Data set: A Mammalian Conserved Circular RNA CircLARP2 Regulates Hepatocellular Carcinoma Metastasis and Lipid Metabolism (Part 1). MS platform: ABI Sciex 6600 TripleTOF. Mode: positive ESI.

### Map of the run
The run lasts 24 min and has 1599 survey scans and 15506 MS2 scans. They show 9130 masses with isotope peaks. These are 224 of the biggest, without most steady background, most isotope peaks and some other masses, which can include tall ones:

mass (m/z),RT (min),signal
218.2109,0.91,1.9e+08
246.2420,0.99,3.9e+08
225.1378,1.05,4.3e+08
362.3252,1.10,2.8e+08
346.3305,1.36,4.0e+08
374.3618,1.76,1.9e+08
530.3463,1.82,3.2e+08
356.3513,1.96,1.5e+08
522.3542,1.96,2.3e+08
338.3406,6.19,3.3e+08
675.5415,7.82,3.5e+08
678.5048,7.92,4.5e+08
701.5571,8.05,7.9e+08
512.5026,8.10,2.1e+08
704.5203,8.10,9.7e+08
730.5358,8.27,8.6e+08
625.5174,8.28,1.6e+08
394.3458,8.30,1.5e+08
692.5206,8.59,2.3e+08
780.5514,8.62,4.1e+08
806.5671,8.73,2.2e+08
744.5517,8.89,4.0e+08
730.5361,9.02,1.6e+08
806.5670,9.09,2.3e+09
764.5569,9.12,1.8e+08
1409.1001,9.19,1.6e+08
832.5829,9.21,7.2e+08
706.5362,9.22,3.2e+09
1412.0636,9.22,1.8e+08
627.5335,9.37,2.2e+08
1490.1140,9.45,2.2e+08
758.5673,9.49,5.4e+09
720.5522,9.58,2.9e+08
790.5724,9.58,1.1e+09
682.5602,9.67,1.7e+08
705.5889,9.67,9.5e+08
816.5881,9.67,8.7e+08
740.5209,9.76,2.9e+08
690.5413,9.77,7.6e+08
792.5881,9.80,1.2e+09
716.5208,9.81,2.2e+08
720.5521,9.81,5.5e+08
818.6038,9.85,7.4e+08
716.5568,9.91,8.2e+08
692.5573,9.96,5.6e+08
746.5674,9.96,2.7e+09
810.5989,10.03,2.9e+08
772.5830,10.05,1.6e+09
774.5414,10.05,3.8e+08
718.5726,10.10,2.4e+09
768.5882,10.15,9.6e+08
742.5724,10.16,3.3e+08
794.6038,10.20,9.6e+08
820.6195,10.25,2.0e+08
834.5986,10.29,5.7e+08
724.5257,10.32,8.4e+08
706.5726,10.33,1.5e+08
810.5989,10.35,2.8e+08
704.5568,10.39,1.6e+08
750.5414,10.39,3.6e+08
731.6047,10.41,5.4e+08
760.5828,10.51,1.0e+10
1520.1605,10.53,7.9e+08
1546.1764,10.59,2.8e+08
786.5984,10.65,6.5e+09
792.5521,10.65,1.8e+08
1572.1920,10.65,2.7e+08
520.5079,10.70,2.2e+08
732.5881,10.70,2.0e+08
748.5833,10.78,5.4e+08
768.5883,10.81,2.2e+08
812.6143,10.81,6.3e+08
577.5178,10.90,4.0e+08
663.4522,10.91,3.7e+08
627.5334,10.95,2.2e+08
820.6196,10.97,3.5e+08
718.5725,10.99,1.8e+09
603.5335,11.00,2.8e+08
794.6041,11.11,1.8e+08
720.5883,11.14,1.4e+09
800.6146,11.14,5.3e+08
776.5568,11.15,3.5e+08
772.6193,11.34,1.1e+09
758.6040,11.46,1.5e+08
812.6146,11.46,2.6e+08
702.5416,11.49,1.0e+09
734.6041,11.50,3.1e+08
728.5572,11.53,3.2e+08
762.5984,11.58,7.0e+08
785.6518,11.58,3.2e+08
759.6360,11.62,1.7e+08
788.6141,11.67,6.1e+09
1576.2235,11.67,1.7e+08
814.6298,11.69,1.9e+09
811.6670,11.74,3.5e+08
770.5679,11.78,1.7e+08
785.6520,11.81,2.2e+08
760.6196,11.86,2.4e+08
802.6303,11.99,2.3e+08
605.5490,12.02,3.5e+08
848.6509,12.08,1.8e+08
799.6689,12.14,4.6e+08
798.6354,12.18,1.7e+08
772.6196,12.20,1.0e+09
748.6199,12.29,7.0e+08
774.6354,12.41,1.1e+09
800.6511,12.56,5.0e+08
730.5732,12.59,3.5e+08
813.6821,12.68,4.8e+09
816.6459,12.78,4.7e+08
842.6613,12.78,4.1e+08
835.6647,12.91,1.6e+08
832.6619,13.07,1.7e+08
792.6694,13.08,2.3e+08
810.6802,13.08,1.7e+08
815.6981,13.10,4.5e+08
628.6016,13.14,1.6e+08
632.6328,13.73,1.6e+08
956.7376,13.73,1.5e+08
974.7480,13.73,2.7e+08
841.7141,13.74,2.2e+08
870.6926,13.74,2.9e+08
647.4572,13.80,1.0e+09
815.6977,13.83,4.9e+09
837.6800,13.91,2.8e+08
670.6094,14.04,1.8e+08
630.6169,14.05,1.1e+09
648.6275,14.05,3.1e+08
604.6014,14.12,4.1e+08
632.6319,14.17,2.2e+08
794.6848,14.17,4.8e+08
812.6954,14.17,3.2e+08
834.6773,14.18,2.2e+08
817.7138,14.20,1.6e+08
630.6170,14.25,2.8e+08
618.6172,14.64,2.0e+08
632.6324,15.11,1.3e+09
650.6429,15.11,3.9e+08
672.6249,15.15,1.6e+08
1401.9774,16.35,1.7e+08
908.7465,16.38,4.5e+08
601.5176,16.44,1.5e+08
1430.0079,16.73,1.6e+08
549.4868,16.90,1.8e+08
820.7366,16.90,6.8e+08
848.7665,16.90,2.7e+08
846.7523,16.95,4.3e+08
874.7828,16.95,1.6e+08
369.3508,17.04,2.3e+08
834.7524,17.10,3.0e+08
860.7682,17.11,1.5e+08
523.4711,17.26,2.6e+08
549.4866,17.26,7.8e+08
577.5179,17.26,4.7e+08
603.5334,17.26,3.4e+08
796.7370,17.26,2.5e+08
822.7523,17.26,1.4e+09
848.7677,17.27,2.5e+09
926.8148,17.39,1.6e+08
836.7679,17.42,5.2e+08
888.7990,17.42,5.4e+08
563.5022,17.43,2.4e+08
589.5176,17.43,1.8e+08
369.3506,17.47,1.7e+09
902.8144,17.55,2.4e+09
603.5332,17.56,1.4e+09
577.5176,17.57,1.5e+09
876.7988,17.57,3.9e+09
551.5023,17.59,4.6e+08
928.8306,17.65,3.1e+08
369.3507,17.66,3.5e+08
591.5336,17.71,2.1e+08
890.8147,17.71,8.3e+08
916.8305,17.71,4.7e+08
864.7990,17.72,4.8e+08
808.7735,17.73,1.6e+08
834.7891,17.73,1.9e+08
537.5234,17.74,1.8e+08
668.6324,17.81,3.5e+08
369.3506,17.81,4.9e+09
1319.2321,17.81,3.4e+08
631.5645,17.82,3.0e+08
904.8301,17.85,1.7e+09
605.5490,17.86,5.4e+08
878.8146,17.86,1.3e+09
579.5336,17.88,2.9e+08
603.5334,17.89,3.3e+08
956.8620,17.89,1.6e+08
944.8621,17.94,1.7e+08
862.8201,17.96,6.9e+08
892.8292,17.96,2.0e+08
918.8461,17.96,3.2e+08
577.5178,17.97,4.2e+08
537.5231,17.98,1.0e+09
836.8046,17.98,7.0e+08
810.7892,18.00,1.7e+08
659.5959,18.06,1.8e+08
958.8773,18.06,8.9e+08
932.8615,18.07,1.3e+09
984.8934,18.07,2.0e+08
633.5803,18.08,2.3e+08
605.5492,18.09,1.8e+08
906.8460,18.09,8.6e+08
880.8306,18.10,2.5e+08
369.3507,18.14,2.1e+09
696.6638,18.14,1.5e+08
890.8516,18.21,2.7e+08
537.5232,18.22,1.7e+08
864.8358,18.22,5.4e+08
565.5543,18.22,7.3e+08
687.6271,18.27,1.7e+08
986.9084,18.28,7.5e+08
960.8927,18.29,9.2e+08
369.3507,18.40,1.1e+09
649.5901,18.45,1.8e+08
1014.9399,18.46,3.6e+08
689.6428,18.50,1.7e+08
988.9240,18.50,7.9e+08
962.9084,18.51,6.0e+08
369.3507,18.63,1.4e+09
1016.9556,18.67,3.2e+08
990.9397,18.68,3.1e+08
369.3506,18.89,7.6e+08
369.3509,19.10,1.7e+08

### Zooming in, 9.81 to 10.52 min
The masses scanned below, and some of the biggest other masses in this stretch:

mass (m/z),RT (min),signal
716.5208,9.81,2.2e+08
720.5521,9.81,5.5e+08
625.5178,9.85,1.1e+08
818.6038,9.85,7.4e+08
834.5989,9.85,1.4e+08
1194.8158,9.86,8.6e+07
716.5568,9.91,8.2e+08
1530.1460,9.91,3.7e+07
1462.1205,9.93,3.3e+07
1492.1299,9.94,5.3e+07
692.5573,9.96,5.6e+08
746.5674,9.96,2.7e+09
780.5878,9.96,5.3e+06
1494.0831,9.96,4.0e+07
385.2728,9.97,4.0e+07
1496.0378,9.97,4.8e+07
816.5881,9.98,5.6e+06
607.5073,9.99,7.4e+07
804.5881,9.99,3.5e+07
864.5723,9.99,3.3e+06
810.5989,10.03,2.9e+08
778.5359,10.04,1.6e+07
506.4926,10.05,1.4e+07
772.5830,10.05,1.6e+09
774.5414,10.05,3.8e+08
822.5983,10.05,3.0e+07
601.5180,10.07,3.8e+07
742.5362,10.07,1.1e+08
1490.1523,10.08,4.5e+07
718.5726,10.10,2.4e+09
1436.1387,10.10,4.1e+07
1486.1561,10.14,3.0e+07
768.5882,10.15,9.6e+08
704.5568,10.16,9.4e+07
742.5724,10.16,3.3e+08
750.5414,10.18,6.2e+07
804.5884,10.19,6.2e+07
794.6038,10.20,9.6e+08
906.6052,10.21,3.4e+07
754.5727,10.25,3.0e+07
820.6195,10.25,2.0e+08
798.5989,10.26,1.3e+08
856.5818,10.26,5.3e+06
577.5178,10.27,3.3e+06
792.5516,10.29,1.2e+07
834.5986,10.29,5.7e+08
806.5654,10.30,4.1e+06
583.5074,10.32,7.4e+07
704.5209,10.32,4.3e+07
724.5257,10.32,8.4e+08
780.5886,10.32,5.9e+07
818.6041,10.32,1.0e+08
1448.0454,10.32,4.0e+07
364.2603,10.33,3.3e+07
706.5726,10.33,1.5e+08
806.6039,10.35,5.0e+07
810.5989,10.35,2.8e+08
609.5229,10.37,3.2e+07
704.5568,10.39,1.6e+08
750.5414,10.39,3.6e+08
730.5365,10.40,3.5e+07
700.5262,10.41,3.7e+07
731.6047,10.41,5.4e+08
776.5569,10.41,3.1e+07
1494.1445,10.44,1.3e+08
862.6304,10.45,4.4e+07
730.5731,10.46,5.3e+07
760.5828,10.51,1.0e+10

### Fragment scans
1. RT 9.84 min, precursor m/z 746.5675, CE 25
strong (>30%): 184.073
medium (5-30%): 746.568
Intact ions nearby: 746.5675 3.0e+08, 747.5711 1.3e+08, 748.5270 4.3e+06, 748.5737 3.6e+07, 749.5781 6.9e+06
Ion C41H81NO8P+, likely [M+H]+ of C41H80NO8P; structure open. Class: Glycerophospholipids.
Peaks: 184.073 C5H15NO4P+; 746.568 C41H81NO8P+ (precursor)

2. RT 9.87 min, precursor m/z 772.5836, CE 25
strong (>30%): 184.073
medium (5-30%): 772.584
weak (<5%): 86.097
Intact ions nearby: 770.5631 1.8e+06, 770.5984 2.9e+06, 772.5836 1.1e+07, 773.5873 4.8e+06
Ion C43H83NO8P+, likely [M+H]+ of C43H82NO8P; structure open.
Peaks: 184.073 C5H15NO4P+; 772.584 C43H83NO8P+ (precursor)

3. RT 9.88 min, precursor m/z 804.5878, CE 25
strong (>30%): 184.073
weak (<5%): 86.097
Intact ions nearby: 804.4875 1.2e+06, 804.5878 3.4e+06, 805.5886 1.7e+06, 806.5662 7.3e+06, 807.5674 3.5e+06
Composition C47H83NO7P+; not identified further.
Peaks: 86.097 C5H12N+; 184.073 C5H15NO4P+

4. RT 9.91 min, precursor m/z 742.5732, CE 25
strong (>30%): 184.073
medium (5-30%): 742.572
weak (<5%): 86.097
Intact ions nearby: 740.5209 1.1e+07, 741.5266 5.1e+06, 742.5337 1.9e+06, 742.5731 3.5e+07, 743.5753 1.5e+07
Ion C42H81NO7P+, likely [M+H]+ of C42H80NO7P; structure open. Class: Glycerophospholipids.
Peaks: 184.073 C5H15NO4P+; 742.572 C42H81NO7P+ (precursor)

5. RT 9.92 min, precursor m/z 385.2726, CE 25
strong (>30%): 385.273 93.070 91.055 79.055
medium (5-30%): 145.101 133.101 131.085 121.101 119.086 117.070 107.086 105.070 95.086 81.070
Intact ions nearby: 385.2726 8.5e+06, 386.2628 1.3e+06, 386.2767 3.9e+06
Composition C25H37O3+; not identified further. May be an in-source fragment.
Peaks: 79.055 C6H7+; 81.070 C6H9+; 91.055 C7H7+; 93.070 C7H9+; 95.086 C7H11+; 105.070 C8H9+; 107.086 C8H11+; 117.070 C9H9+; 119.086 C9H11+; 121.101 C9H13+; 131.085 C10H11+; 133.101 C10H13+; 145.101 C11H13+; 385.273 C25H37O3+ (precursor)

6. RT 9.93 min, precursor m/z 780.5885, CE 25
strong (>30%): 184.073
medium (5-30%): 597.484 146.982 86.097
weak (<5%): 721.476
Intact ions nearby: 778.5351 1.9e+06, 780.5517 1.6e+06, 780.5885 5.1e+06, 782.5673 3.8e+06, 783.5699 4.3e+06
Ion C45H83NO7P+, likely [M+H]+ of C45H82NO7P; structure open.
Peaks: 86.097 C5H12N+; 184.073 C5H15NO4P+; 597.484 C32H70O7P+

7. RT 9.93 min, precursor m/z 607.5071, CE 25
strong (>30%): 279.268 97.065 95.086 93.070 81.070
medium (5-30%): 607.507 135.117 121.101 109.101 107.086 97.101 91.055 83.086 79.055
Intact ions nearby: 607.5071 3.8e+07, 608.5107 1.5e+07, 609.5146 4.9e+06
Best ion formula, uncertain: C41H67O3+.
Peaks: 79.055 C6H7+; 81.070 C6H9+; 83.086 C6H11+; 91.055 C7H7+; 93.070 C7H9+; 95.086 C7H11+; 97.065 C6H9O+; 97.101 C7H13+; 107.086 C8H11+; 109.101 C8H13+; 121.101 C9H13+; 135.117 C10H15+; 279.268 C19H35O+; 607.507 C41H67O3+ (precursor)

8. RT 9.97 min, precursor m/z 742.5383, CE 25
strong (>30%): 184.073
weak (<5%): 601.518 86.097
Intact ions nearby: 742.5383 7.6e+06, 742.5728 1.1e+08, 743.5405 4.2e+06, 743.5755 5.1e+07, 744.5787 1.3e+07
Lipid PE 36:3 (C41H76NO8P, [M+H]+); chains and positions are not fixed.
Peaks: 184.073 C5H15NO4P+

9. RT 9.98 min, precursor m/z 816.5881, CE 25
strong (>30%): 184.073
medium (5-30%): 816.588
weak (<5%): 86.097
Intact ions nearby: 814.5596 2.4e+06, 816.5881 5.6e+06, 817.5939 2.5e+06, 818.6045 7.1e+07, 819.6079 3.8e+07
Lipid: PC O-40:8 (C48H82NO7P, [M+H]+). Sum composition; the individual chains are not resolved.
Peaks: 86.097 C5H12N+; 184.073 C5H15NO4P+; 816.588 C48H83NO7P+ (precursor)

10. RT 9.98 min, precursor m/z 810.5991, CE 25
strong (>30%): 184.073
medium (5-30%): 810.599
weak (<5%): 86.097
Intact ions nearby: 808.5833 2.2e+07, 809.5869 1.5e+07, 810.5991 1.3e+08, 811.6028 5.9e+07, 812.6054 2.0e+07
Ion C46H85NO8P+, likely [M+H]+ of C46H84NO8P; structure open.
Peaks: 184.073 C5H15NO4P+; 810.599 C46H85NO8P+ (precursor)

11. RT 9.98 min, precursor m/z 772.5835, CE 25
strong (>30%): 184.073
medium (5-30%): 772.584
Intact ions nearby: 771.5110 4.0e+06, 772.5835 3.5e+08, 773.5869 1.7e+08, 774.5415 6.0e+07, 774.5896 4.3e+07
Ion C43H83NO8P+, likely [M+H]+ of C43H82NO8P; structure open.
Peaks: 184.073 C5H15NO4P+; 772.584 C43H83NO8P+ (precursor)

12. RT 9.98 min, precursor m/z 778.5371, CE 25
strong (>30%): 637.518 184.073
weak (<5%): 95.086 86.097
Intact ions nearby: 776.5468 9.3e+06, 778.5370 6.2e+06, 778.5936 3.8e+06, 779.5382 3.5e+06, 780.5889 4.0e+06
Composition C44H77NO8P+; not identified further.
Peaks: 184.073 C5H15NO4P+

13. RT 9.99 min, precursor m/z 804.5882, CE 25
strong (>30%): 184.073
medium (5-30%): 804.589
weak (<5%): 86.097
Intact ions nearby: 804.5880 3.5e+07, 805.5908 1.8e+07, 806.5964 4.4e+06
Ion C47H83NO7P+, likely [M+H]+ of C47H82NO7P; structure open.
Peaks: 184.073 C5H15NO4P+; 804.589 C47H83NO7P+ (precursor)

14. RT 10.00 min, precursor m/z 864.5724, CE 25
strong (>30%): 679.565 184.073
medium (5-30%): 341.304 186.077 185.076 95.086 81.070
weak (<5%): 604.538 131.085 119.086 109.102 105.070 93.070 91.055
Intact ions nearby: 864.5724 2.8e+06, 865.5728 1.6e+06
Level 3: PS 42:6 | C48H82NO10P | [M+H]+.
Peaks: 81.070 C6H9+; 91.055 C7H7+; 95.086 C7H11+; 109.102 C8H13+; 131.085 C10H11+; 341.304 C21H41O3+

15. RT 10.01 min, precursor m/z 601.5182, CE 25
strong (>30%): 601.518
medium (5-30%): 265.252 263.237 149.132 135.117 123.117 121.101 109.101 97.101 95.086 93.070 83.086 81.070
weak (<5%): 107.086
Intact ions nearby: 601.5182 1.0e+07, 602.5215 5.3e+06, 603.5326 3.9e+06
Composition C39H69O4+; not identified further.
Peaks: 81.070 C6H9+; 83.086 C6H11+; 93.070 C7H9+; 95.086 C7H11+; 97.101 C7H13+; 107.086 C8H11+; 109.101 C8H13+; 121.101 C9H13+; 123.117 C9H15+; 135.117 C10H15+; 149.132 C11H17+; 263.237 C18H31O+; 265.252 C18H33O+; 601.518 C39H69O4+ (precursor)

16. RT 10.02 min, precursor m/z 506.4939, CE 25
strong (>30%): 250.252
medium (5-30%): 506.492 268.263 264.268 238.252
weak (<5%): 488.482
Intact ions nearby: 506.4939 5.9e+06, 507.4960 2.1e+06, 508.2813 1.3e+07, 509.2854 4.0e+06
Ion C33H64NO2+, likely [M+H-H2O]+ of C33H65NO3; structure open.
Peaks: 238.252 C16H32N+; 250.252 C17H32N+; 264.268 C18H34N+; 268.263 C17H34NO+; 488.482 C33H62NO+ (H2O lost); 506.492 C33H64NO2+ (precursor)

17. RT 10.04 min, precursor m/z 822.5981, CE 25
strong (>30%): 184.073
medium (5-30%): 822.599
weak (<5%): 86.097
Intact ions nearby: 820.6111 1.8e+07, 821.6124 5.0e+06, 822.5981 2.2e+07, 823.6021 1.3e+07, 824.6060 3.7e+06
Ion C47H85NO8P+, likely [M+H]+ of C47H84NO8P; structure open.
Peaks: 184.073 C5H15NO4P+; 822.599 C47H85NO8P+ (precursor)

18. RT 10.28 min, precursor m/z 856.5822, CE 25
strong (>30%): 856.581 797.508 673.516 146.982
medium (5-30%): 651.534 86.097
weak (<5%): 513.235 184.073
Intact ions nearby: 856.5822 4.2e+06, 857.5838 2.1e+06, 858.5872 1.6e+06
A weak lead: PC 40:6, C48H84NO8P, [M+Na]+.
Peaks: 86.097 C5H12N+; 146.982 C2H5NaO4P+; 797.508 C45H75NaO8P+ (C3H9N lost); 856.581 C48H84NNaO8P+ (precursor)

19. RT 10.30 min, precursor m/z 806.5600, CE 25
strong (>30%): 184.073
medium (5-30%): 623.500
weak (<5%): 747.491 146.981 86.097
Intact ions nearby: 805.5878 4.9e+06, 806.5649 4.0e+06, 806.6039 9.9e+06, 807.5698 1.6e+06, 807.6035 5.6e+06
Best ion formula, uncertain: C46H79NO8P+. What was isolated is the M+2 isotope of that ion. The spectrum may be mixed.

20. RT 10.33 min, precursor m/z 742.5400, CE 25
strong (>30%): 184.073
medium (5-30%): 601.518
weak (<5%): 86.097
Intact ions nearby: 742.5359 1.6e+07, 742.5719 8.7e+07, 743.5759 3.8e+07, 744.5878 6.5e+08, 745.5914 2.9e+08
Composition C41H77NO8P+; not identified further.
Peaks: 184.073 C5H15NO4P+; 601.518 C39H69O4+

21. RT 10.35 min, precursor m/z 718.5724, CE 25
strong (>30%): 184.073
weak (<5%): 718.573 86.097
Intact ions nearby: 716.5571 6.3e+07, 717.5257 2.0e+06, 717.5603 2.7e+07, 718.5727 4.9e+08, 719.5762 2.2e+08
Ion C40H81NO7P+, likely [M+H]+ of C40H80NO7P; structure open. Class: Glycerophospholipids.
Peaks: 184.073 C5H15NO4P+; 718.573 C40H81NO7P+ (precursor)

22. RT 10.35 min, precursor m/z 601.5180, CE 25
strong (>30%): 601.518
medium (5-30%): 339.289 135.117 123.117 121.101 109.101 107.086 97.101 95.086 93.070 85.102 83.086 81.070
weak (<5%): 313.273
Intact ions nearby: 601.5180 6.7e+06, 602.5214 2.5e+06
Composition C39H69O4+; not identified further.
Peaks: 81.070 C6H9+; 83.086 C6H11+; 85.102 C6H13+; 93.070 C7H9+; 95.086 C7H11+; 97.101 C7H13+; 107.086 C8H11+; 109.101 C8H13+; 121.101 C9H13+; 123.117 C9H15+; 135.117 C10H15+; 313.273 C19H37O3+; 339.289 C21H39O3+; 601.518 C39H69O4+ (precursor)

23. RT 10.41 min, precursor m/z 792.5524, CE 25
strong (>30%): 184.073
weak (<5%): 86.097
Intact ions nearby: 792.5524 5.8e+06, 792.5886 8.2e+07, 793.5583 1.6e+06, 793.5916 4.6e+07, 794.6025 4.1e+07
Best ion formula, uncertain: C45H79NO8P+.
Peaks: 86.097 C5H12N+; 184.073 C5H15NO4P+

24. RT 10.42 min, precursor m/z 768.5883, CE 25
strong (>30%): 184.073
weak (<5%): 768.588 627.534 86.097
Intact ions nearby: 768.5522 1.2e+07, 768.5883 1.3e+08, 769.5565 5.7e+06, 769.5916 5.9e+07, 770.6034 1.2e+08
Lipid PC O-36:4 (C44H82NO7P, [M+H]+); chains and positions are not fixed.
Peaks: 184.073 C5H15NO4P+; 768.588 C44H83NO7P+ (precursor)

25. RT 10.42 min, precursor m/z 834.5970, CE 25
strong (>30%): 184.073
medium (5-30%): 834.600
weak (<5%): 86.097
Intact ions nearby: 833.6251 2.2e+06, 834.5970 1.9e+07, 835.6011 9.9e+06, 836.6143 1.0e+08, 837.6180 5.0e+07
Elutes with scan 18, and the two masses fit one molecule, C48H84NO8P, as [M+Na]+ there and [M+H]+ here. Lipid PC 40:6 (C48H84NO8P, [M+H]+); chains and positions are not fixed.
Peaks: 184.073 C5H15NO4P+; 834.600 C48H85NO8P+ (precursor)

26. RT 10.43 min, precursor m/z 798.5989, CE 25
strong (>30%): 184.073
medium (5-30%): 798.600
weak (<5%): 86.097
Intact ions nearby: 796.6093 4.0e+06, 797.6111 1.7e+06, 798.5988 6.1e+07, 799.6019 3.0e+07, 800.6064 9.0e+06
Best ion formula, uncertain: C45H85NO8P+.
Peaks: 184.073 C5H15NO4P+; 798.600 C45H85NO8P+ (precursor)

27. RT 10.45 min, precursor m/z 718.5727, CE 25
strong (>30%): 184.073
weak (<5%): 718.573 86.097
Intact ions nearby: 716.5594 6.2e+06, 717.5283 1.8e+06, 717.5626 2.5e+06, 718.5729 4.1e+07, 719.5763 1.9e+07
Ion C40H81NO7P+, likely [M+H]+ of C40H80NO7P; structure open. Class: Glycerophospholipids.
Peaks: 184.073 C5H15NO4P+; 718.573 C40H81NO7P+ (precursor)

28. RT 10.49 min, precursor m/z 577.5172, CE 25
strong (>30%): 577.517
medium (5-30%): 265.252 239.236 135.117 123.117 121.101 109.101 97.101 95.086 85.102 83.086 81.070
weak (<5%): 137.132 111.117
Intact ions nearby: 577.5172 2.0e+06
Composition C37H69O4+; not identified further. Class: Glycerolipids.
Peaks: 81.070 C6H9+; 83.086 C6H11+; 85.102 C6H13+; 95.086 C7H11+; 97.101 C7H13+; 109.101 C8H13+; 111.117 C8H15+; 121.101 C9H13+; 123.117 C9H15+; 135.117 C10H15+; 137.132 C10H17+; 239.236 C16H31O+; 265.252 C18H33O+; 577.517 C37H69O4+ (precursor)

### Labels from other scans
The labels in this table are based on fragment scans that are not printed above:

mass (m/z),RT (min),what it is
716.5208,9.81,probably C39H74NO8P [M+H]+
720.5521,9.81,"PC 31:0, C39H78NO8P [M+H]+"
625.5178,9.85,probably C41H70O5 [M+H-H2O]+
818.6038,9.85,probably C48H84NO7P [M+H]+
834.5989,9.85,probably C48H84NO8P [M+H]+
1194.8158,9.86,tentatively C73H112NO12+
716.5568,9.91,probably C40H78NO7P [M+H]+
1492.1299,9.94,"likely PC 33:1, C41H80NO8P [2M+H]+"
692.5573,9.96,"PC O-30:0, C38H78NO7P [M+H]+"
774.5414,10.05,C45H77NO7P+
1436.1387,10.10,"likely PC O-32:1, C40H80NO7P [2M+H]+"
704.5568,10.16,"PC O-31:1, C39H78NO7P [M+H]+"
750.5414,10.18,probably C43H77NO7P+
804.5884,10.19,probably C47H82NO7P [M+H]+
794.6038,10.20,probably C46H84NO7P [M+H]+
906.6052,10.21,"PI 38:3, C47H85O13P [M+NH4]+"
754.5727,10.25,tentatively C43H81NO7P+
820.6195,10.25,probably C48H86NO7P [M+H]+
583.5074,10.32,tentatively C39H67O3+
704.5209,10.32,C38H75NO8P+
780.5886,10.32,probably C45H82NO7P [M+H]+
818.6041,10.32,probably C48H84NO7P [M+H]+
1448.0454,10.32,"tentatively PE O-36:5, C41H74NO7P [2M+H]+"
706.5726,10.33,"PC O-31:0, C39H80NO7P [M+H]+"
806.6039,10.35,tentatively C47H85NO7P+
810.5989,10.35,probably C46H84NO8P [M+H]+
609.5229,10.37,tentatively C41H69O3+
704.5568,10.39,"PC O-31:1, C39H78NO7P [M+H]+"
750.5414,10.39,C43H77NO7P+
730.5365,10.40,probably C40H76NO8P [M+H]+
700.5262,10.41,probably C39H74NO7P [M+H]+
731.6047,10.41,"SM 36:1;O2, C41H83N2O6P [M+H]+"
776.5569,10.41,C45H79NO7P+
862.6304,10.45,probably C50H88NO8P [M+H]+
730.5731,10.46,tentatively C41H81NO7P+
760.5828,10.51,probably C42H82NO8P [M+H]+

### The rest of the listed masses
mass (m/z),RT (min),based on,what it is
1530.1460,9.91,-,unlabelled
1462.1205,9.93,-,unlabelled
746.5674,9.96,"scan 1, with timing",probably [M+H]+ of the molecule that gives 1492.1299 (likely PC 33:1)
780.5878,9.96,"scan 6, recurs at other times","probably C45H82NO7P [M+H]+ (perhaps background, or a peak's tail)"
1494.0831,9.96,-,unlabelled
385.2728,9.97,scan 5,C25H37O3+
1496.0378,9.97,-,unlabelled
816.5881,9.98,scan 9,"PC O-40:8, C48H82NO7P [M+H]+"
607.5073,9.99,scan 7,tentatively C41H67O3+
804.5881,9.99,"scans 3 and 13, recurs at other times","probably C47H82NO7P [M+H]+ (perhaps background, or a peak's tail)"
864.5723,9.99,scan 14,"PS 42:6, C48H82NO10P [M+H]+"
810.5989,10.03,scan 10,probably C46H84NO8P [M+H]+
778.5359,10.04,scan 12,C44H77NO8P+
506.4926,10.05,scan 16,probably C33H65NO3 [M+H-H2O]+
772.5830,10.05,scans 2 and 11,probably C43H82NO8P [M+H]+
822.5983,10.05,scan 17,probably C47H84NO8P [M+H]+
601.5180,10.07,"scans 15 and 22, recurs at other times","C39H69O4+ (perhaps background, or a peak's tail)"
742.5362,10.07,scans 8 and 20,"PE 36:3, C41H76NO8P [M+H]+"
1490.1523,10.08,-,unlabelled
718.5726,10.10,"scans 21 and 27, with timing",probably [M+H]+ of the molecule that gives 1436.1387 (likely PC O-32:1)
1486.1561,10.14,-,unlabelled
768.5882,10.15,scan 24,"PC O-36:4, C44H82NO7P [M+H]+"
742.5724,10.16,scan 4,probably C42H80NO7P [M+H]+
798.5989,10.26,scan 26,tentatively C45H85NO8P+
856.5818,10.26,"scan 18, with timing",probably [M+Na]+ of the molecule that gives 834.5986 (PC 40:6)
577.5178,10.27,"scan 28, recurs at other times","C37H69O4+ (perhaps background, or a peak's tail)"
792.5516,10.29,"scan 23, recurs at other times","tentatively C45H79NO8P+ (perhaps background, or a peak's tail)"
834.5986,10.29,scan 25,"PC 40:6, C48H84NO8P [M+H]+"
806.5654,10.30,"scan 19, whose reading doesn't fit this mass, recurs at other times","unlabelled (perhaps background, or a peak's tail)"
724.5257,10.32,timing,probably [M+H]+ of the molecule that gives 1448.0454 (tentatively PE O-36:5)
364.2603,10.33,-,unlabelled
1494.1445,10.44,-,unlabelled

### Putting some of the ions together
- At 9.94 min, 2 masses probably come from one molecule, likely PC 33:1 (C41H80NO8P): 1492.1299 [2M+H]+ and 746.5674 [M+H]+.
- At 10.10 min, 2 masses probably come from one molecule, likely PC O-32:1 (C40H80NO7P): 1436.1387 [2M+H]+ and 718.5726 [M+H]+.
- At 10.29 min, 2 masses probably come from one molecule, PC 40:6 (C48H84NO8P): 834.5986 [M+H]+ and 856.5818 [M+Na]+.
- At 10.32 min, 2 masses probably come from one molecule, tentatively PE O-36:5 (C41H74NO7P): 1448.0454 [2M+H]+ and 724.5257 [M+H]+.